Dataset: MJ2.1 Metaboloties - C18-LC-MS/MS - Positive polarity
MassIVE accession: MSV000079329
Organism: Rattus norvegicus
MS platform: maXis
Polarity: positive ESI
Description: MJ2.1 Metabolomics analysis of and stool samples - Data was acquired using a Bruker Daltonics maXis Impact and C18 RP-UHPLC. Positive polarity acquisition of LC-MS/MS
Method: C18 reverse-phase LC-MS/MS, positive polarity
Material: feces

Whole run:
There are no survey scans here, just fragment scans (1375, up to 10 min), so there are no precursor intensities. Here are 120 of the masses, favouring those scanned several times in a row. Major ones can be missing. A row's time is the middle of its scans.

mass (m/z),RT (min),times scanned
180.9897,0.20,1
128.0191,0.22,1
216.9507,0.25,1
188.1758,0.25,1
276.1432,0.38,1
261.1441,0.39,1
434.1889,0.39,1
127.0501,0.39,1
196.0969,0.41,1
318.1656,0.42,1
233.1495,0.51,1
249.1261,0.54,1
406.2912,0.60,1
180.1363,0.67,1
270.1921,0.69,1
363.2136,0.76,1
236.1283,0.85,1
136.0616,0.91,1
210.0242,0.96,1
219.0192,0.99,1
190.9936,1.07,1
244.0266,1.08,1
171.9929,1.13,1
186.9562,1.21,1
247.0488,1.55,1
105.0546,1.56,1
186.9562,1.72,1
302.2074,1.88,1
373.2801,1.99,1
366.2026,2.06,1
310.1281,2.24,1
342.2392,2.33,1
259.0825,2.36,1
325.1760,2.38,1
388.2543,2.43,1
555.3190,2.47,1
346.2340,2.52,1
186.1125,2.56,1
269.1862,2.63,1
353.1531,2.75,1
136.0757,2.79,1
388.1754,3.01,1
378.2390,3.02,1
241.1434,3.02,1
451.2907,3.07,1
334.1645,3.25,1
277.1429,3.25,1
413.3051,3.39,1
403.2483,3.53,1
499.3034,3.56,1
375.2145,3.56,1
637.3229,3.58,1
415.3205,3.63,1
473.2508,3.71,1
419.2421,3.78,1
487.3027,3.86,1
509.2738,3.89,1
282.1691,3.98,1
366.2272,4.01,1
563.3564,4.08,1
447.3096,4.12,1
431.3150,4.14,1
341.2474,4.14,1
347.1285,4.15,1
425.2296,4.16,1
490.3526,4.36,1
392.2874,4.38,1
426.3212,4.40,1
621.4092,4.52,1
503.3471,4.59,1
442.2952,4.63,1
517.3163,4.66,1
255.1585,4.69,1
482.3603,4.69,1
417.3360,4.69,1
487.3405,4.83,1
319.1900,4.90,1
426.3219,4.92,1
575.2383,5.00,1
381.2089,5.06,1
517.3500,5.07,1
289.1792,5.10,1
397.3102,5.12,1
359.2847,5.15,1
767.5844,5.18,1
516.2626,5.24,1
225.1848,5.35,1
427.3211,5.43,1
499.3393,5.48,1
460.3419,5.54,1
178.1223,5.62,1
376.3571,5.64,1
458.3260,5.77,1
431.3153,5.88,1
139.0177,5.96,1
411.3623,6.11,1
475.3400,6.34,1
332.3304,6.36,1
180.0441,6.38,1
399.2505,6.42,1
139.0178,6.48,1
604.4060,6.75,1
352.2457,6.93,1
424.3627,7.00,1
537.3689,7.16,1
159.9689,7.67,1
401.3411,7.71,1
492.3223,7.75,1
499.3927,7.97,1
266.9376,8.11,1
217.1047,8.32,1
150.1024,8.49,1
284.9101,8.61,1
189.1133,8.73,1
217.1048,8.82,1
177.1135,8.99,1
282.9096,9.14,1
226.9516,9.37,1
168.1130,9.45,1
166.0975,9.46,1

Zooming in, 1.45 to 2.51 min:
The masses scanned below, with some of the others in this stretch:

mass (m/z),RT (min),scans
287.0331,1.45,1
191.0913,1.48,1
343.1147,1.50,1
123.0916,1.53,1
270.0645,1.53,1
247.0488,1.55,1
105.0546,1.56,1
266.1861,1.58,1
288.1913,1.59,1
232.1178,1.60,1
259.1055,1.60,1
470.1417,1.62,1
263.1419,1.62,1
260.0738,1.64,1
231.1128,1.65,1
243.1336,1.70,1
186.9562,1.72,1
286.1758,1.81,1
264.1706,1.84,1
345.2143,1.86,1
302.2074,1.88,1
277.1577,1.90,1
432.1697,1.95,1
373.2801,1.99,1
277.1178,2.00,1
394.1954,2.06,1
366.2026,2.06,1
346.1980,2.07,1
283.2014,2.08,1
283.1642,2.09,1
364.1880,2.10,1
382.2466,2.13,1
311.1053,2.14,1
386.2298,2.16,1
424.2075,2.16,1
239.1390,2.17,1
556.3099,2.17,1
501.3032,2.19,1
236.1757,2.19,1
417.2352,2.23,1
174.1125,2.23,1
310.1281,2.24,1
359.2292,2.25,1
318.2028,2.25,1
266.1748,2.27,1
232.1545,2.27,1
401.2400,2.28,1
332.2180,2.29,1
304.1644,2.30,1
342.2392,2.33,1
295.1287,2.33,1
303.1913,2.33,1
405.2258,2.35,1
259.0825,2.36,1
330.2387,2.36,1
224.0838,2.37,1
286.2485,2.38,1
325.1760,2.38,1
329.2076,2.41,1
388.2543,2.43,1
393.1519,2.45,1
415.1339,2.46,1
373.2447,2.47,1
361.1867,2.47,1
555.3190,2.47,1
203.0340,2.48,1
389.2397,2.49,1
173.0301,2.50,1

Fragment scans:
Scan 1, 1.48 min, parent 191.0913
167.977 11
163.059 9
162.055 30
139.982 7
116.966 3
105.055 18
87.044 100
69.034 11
Ion C8H15O5+, likely [M+H]+ of C8H14O5; structure open. Confidence 0.93.
Annotated peaks:
- 69.034 = C4H5O+
- 87.044 = C4H7O2+
- 105.055 = C4H9O3+ (loss of C4H6O2)
Chance of each structure for C8H14O5 [M+H]+:
- CC(O)CC(=O)OC(C)CC(=O)O 0.26
- none of these 0.74

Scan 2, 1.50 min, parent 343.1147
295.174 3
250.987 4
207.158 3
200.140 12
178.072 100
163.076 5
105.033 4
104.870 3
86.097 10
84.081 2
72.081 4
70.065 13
Low-mass fragments fit 86.097 C5H12N+, 70.065 C4H8N+. Ranked ion formulas (unconfirmed): C15H23N2O3S2+ 0.25. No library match.

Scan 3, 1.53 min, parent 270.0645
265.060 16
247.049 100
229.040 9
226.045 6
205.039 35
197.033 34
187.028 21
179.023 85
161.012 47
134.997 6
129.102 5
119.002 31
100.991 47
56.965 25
Likely calcium adduct ion: CaC10H16NO5+. Confidence 0.91.

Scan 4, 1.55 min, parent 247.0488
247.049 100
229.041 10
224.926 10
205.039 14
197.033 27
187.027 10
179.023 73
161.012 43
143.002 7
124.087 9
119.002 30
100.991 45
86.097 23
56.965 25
Likely calcium adduct ion: CaC8H15O6+. Confidence 0.80.

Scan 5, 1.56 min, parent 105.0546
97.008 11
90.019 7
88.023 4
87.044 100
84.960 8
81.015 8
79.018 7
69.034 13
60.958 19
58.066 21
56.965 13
Ion C4H9O3+, likely [M+H]+ of C4H8O3; structure open. Confidence 1.00.
Annotated peaks:
- 69.034 = C4H5O+ (loss of 2 H2O)
- 87.044 = C4H7O2+ (loss of H2O)
Chance of each structure for C4H8O3 [M+H]+:
- 4-Hydroxybutyric acid, O=C(O)CCCO 0.38
- 3-hydroxybutyric acid, CC(O)CC(=O)O 0.14
- none of these 0.48

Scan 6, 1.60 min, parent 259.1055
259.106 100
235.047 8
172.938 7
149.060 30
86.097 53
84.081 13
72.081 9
Ion C12H16N2NaO3+, likely [M+Na]+ of C12H16N2O3; structure open. This ion alone may not settle the call. Confidence 0.70.
Annotated peaks:
- 72.081 = C4H10N+
- 84.081 = C5H10N+
- 86.097 = C5H12N+
- 149.060 = C9H9O2+
- 259.106 = precursor

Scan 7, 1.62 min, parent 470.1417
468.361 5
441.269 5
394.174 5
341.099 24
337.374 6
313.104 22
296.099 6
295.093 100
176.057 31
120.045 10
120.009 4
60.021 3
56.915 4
Ion C20H20N7O7+, likely [M+H]+ of C20H19N7O7; structure open. Confidence 0.96. Likely class: Carboxylic acids and derivatives.
Annotated peaks:
- 120.045 = C7H6NO+
- 176.057 = C7H6N5O+
- 341.099 = C15H13N6O4+
Chance of each structure for C20H19N7O7 [M+H]+:
- N=c1nc(O)c2nc(CN(C=O)c3ccc(C(=O)NC(CCC(=O)O)C(=O)O)cc3)cnc2[nH]1 0.45
- none of these 0.55

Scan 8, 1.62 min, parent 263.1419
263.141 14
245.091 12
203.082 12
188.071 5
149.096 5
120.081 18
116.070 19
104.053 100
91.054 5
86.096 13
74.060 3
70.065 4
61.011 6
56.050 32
Ion C11H23N2O3S+, likely [M+H]+ of C11H22N2O3S; structure open. Confidence 0.94. Likely class: Carboxylic acids and derivatives.
Annotated peaks:
- 56.050 = C3H6N+
- 61.011 = C2H5S+
- 86.096 = C5H12N+
- 91.054 = C7H7+
- 104.053 = C4H10NS+
- 116.070 = C5H10NO2+
- 120.081 = C8H10N+
- 149.096 = C10H13O+
- 263.141 = precursor

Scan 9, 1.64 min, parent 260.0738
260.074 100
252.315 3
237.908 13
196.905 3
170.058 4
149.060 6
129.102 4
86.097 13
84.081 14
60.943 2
No formula scored well. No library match.

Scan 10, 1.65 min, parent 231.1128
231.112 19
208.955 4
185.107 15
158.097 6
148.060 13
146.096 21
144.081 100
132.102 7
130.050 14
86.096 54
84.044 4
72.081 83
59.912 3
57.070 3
Ion formula C13H15N2O2+; adduct and structure open. Confidence 0.99.
Annotated peaks:
- 72.081 = C4H10N+
- 144.081 = C10H10N+ (loss of C3H5NO2)
- 146.096 = C10H12N+ (loss of C3H3NO2)
- 158.097 = C11H12N+ (loss of C2H3NO2)
- 185.107 = C12H13N2+ (loss of CH2O2)
- 231.112 = precursor

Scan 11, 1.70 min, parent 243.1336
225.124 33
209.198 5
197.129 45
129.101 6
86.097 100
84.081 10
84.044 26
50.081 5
Ion C11H19N2O4+, likely [M+H]+ of C11H18N2O4; structure open. Confidence 0.98. Likely class: Carboxylic acids and derivatives.
Annotated peaks:
- 84.044 = C4H6NO+
- 84.081 = C5H10N+
- 86.097 = C5H12N+
- 129.101 = C6H13N2O+
- 197.129 = C10H17N2O2+ (loss of CH2O2)
- 225.124 = C11H17N2O3+ (loss of H2O)
Chance of each structure for C11H18N2O4 [M+H]+:
- CC(C)CC1NC(=O)C(CCC(=O)O)NC1=O 0.19
- none of these 0.81

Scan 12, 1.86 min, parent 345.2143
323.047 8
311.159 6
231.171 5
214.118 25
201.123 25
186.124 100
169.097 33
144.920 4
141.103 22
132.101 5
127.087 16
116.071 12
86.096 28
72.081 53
Ion C15H29N4O5+, likely [M+H]+ of C15H28N4O5; structure open. Confidence 0.96.
Annotated peaks:
- 72.081 = C4H10N+
- 86.096 = C5H12N+
- 116.071 = C5H10NO2+
- 127.087 = C6H11N2O+
- 132.101 = C6H14NO2+
- 141.103 = C7H13N2O+
- 169.097 = C8H13N2O2+
- 186.124 = C8H16N3O2+
- 201.123 = C9H17N2O3+
- 214.118 = C9H16N3O3+
- 231.171 = C11H23N2O3+
Chance of each structure for C15H28N4O5 [M+H]+:
- Asn-Val-Ile, CCC(C)C(NC(=O)C(NC(=O)C(N)CC(N)=O)C(C)C)C(=O)O 0.11
- Asn-Val-Leu, CC(C)CC(NC(=O)C(NC(=O)C(N)CC(N)=O)C(C)C)C(=O)O 0.05
- none of these 0.84

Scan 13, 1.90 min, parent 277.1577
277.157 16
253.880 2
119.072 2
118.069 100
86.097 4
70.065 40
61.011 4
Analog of Met-Leu (CSCCC(N)C(=O)NC(CC(C)C)C(=O)O); mass difference +14.0157, +CH2. Formula C12H24N2O3S, [M+H]+. Probably one more CH2 (methylated form or homolog); the site is not known.
Annotated peaks:
- 61.011 = C2H5S+
- 70.065 = C4H8N+
- 86.097 = C5H12N+
- 118.069 = C5H12NS+
- 277.157 = precursor

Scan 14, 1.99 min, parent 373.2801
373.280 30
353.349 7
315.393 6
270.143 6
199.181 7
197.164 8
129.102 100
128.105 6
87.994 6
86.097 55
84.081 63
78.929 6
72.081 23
[M+H]+ of C18H36N4O4; a weak lead is Leu-Lys-Ile, CCC(C)C(NC(=O)C(CCCCN)NC(=O)C(N)CC(C)C)C(=O)O or something close to it. Confidence 0.51. Likely class: Polypeptides.
Annotated peaks:
- 72.081 = C4H10N+
- 84.081 = C5H10N+
- 86.097 = C5H12N+
- 129.102 = C6H13N2O+
- 197.164 = C11H21N2O+
- 199.181 = C11H23N2O+
- 373.280 = precursor

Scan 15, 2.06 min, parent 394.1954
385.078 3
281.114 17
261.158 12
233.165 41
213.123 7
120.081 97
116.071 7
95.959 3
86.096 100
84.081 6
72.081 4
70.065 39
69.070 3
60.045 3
[M+H]+ of C19H27N3O6; a weak lead is Ile-Phe-Asp, CCC(C)C(N)C(=O)NC(Cc1ccccc1)C(=O)NC(CC(=O)O)C(=O)O or something close to it. Confidence 0.52. Likely class: Carboxylic acids and derivatives.
Annotated peaks:
- 70.065 = C4H8N+
- 72.081 = C4H10N+
- 84.081 = C5H10N+
- 86.096 = C5H12N+
- 116.071 = C5H10NO2+
- 120.081 = C8H10N+
- 213.123 = C10H17N2O3+
- 233.165 = C14H21N2O+
- 281.114 = C13H17N2O5+

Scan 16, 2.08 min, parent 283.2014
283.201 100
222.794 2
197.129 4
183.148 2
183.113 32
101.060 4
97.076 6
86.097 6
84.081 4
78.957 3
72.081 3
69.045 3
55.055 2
Best ion formula, uncertain: C15H27N2O3+. Confidence 0.51.
Annotated peaks:
- 55.055 = C4H7+
- 69.045 = C3H5N2+
- 72.081 = C4H10N+
- 84.081 = C5H10N+
- 86.097 = C5H12N+
- 97.076 = C5H9N2+
- 101.060 = C5H9O2+
- 183.113 = C9H15N2O2+
- 197.129 = C10H17N2O2+ (loss of C5H10O)
- 283.201 = precursor

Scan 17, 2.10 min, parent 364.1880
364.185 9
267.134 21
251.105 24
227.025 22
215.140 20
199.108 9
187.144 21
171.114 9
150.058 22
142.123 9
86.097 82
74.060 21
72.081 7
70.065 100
Ion C15H30N3O5S+, likely [M+H]+ of C15H29N3O5S; structure open. Confidence 0.97. Likely class: Polypeptides.
Annotated peaks:
- 70.065 = C4H8N+
- 72.081 = C4H10N+
- 74.060 = C3H8NO+
- 86.097 = C5H12N+
- 142.123 = C8H16NO+
- 150.058 = C5H12NO2S+
- 187.144 = C9H19N2O2+
- 199.108 = C9H15N2O3+
- 215.140 = C10H19N2O3+
- 251.105 = C9H19N2O4S+
- 267.134 = C13H19N2O4+

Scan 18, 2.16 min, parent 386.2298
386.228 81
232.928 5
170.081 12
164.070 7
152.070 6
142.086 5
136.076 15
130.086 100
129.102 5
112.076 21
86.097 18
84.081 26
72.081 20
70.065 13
Low-mass fragments fit 170.081 C8H12NO3+, 152.070 C8H10NO2+, 136.076 C8H10NO+, 130.086 C6H12NO2+, 129.102 C6H13N2O+, 112.076 C6H10NO+, 86.097 C5H12N+, 84.081 C5H10N+, 72.081 C4H10N+, 70.065 C4H8N+. No formula scored well. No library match.

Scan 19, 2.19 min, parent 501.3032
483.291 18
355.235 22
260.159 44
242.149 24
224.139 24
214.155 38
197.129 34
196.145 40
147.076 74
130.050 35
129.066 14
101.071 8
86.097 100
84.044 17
Ion C22H41N6O7+, likely [M+H]+ of C22H40N6O7; structure open. Confidence 0.98. Likely class: Polypeptides.
Annotated peaks:
- 84.044 = C4H6NO+
- 86.097 = C5H12N+
- 101.071 = C4H9N2O+
- 129.066 = C5H9N2O2+
- 130.050 = C5H8NO3+
- 147.076 = C5H11N2O3+
- 196.145 = C10H18N3O+
- 197.129 = C10H17N2O2+
- 214.155 = C10H20N3O2+
- 224.139 = C11H18N3O2+
- 242.149 = C11H20N3O3+
- 355.235 = C17H31N4O4+
- 483.291 = C22H39N6O6+ (loss of H2O)
Chance of each structure for C22H40N6O7 [M+H]+:
- CC(C)CC(NC(=O)C(N)CCC(N)=O)C(=O)NC(CC(C)C)C(=O)NC(CCC(N)=O)C(=O)O (in silico) 0.11
- CCC(C)C(NC(=O)C(N)CCC(N)=O)C(=O)NC(CC(C)C)C(=O)NC(CCC(N)=O)C(=O)O (in silico) 0.04
- none of these 0.85

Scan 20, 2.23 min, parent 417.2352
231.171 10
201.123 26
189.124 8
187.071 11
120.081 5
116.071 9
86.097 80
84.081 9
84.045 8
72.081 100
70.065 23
Ion C18H33N4O7+, likely [M+H]+ of C18H32N4O7; structure open. This scan alone may not settle the call. Confidence 0.88.
Annotated peaks:
- 70.065 = C4H8N+
- 72.081 = C4H10N+
- 84.045 = C4H6NO+
- 84.081 = C5H10N+
- 86.097 = C5H12N+
- 116.071 = C5H10NO2+
- 120.081 = C8H10N+
- 187.071 = C7H11N2O4+
- 189.124 = C8H17N2O3+
- 201.123 = C9H17N2O3+
- 231.171 = C11H23N2O3+

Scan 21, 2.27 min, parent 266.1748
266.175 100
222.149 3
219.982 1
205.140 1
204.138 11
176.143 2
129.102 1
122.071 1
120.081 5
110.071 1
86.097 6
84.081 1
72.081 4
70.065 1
Ion formula C15H24NO3+; adduct and structure open. Confidence 0.98. Likely class: Carboxylic acids and derivatives.
Annotated peaks:
- 70.065 = C4H8N+
- 72.081 = C4H10N+
- 84.081 = C5H10N+
- 86.097 = C5H12N+
- 120.081 = C8H10N+
- 176.143 = C12H18N+ (loss of C3H6O3)
- 204.138 = C13H18NO+ (loss of C2H6O2)
- 222.149 = C13H20NO2+ (loss of C2H4O)
- 266.175 = precursor

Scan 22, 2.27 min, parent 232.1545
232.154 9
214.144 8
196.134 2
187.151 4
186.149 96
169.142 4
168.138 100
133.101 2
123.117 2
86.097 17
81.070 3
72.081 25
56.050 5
Ion formula C11H22NO4+; adduct and structure open. Confidence 1.00. Likely class: Carboxylic acids and derivatives.
Annotated peaks:
- 56.050 = C3H6N+
- 72.081 = C4H10N+
- 86.097 = C5H12N+
- 168.138 = C10H18NO+ (loss of CH2O2 + H2O)
- 186.149 = C10H20NO2+ (loss of CH2O2)
- 214.144 = C11H20NO3+ (loss of H2O)
- 232.154 = precursor

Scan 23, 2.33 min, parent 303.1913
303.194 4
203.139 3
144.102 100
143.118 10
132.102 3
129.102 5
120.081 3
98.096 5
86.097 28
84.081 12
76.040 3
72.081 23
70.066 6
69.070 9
Ion C14H27N2O5+, likely [M+H]+ of C14H26N2O5; structure open. Confidence 0.95. Likely class: Carboxylic acids and derivatives.
Annotated peaks:
- 69.070 = C5H9+
- 70.066 = C4H8N+
- 72.081 = C4H10N+
- 84.081 = C5H10N+
- 86.097 = C5H12N+
- 98.096 = C6H12N+
- 129.102 = C6H13N2O+
- 143.118 = C7H15N2O+
- 144.102 = C7H14NO2+
- 303.194 = precursor

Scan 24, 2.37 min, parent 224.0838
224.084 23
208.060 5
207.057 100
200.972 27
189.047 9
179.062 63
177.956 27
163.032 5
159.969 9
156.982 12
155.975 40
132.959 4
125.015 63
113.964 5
Ion formula C12H15ClNO+; adduct and structure open. Confidence 1.00. Likely class: Benzene and substituted derivatives.
Annotated peaks:
- 125.015 = C7H6Cl+ (loss of C5H9NO)
- 163.032 = C10H8Cl+ (loss of C2H7NO)
- 179.062 = C11H12Cl+ (loss of CH3NO)
- 189.047 = C12H10Cl+ (loss of H2O + NH3)
- 207.057 = C12H12ClO+ (loss of NH3)
- 224.084 = precursor

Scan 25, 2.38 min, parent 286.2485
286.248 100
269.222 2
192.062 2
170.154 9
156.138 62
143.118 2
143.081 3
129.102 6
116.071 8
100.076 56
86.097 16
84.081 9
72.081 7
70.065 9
Ion C15H32N3O2+, likely [M+H]+ of C15H31N3O2; structure open. Confidence 0.74.
Annotated peaks:
- 70.065 = C4H8N+
- 72.081 = C4H10N+
- 84.081 = C5H10N+
- 86.097 = C5H12N+
- 100.076 = C5H10NO+
- 116.071 = C5H10NO2+
- 129.102 = C6H13N2O+
- 143.081 = C6H11N2O2+
- 156.138 = C9H18NO+
- 170.154 = C10H20NO+
- 286.248 = precursor

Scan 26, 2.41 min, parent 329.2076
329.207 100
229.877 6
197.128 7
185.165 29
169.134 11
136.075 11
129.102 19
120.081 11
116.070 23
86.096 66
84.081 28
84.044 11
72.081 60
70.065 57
Best ion formula, uncertain: C16H29N2O5+. Confidence 0.64. Likely class: Carboxylic acids and derivatives.
Annotated peaks:
- 70.065 = C4H8N+
- 72.081 = C4H10N+
- 84.044 = C4H6NO+
- 84.081 = C5H10N+
- 86.096 = C5H12N+
- 116.070 = C5H10NO2+
- 120.081 = C8H10N+
- 129.102 = C6H13N2O+
- 136.075 = C8H10NO+
- 169.134 = C9H17N2O+
- 185.165 = C10H21N2O+
- 197.128 = C10H17N2O2+
- 329.207 = precursor

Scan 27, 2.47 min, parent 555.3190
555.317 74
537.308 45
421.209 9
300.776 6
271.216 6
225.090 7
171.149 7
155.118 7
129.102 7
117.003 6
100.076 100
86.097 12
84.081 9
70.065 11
Precursor loses H2O to 537.308. Low-mass fragments fit 155.118 C8H15N2O+, 129.102 C6H13N2O+, 100.076 C5H10NO+, 86.097 C5H12N+, 84.081 C5H10N+, 70.065 C4H8N+. Ranked ion formulas (unconfirmed): C33H44N2NaO4+ 0.48. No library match.

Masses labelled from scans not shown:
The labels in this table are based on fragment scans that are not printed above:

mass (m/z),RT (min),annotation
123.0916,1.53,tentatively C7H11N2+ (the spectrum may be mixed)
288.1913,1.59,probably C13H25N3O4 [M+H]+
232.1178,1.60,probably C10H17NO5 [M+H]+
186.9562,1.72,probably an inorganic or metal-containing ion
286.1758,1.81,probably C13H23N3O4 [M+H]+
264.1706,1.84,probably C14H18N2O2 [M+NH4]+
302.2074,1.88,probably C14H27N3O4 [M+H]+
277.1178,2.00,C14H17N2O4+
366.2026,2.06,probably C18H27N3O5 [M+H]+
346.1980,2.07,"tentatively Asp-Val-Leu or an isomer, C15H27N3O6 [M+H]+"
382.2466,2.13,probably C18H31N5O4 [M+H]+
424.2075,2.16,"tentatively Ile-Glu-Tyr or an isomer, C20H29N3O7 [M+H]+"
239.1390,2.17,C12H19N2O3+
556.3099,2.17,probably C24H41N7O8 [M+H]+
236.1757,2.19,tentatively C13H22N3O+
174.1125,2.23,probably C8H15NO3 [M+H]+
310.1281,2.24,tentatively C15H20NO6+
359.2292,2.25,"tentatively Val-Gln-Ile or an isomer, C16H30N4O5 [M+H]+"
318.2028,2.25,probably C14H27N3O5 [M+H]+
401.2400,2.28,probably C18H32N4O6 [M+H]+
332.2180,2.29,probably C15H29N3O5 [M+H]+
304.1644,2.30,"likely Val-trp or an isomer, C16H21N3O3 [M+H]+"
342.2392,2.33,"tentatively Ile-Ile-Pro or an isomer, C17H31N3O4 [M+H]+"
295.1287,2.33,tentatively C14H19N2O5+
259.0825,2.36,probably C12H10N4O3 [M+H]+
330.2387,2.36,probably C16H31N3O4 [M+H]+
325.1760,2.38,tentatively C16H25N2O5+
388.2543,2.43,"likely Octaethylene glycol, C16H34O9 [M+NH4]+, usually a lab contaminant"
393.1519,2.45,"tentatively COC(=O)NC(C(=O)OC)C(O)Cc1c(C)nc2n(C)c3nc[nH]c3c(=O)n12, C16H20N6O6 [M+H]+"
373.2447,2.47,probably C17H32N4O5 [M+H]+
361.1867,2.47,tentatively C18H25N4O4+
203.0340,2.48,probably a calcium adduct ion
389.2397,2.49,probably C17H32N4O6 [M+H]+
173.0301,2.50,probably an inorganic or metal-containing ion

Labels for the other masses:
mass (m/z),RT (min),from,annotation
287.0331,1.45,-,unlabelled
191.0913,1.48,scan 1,probably C8H14O5 [M+H]+
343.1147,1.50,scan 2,unlabelled
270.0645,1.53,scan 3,probably a calcium adduct ion
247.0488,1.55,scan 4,probably a calcium adduct ion
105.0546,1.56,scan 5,probably C4H8O3 [M+H]+
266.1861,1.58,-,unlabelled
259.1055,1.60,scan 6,probably C12H16N2O3 [M+Na]+
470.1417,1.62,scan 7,probably C20H19N7O7 [M+H]+
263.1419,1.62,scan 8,probably C11H22N2O3S [M+H]+
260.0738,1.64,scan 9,unlabelled
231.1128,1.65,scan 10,C13H15N2O2+
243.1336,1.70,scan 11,probably C11H18N2O4 [M+H]+
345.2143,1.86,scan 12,probably C15H28N4O5 [M+H]+
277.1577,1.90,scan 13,probably C12H24N2O3S [M+H]+
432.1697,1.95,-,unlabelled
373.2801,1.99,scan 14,"tentatively Leu-Lys-Ile or an isomer, C18H36N4O4 [M+H]+"
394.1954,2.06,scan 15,"tentatively Ile-Phe-Asp or an isomer, C19H27N3O6 [M+H]+"
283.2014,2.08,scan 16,tentatively C15H27N2O3+
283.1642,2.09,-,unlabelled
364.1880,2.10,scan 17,probably C15H29N3O5S [M+H]+
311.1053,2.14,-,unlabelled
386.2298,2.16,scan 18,unlabelled
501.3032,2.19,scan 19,probably C22H40N6O7 [M+H]+
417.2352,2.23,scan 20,probably C18H32N4O7 [M+H]+
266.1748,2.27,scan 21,C15H24NO3+
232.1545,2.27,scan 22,C11H22NO4+
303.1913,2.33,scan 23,probably C14H26N2O5 [M+H]+
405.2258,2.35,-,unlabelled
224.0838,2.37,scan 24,C12H15ClNO+
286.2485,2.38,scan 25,probably C15H31N3O2 [M+H]+
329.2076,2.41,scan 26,tentatively C16H29N2O5+
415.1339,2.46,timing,probably [M+Na]+ of the molecule that gives 393.1519 (C16H20N6O6)
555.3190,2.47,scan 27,unlabelled

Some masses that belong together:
- At 2.45 min, 2 masses probably come from one molecule, tentatively COC(=O)NC(C(=O)OC)C(O)Cc1c(C)nc2n(C)c3nc[nH]c3c(=O)n12 (C16H20N6O6): 393.1519 [M+H]+ and 415.1339 [M+Na]+.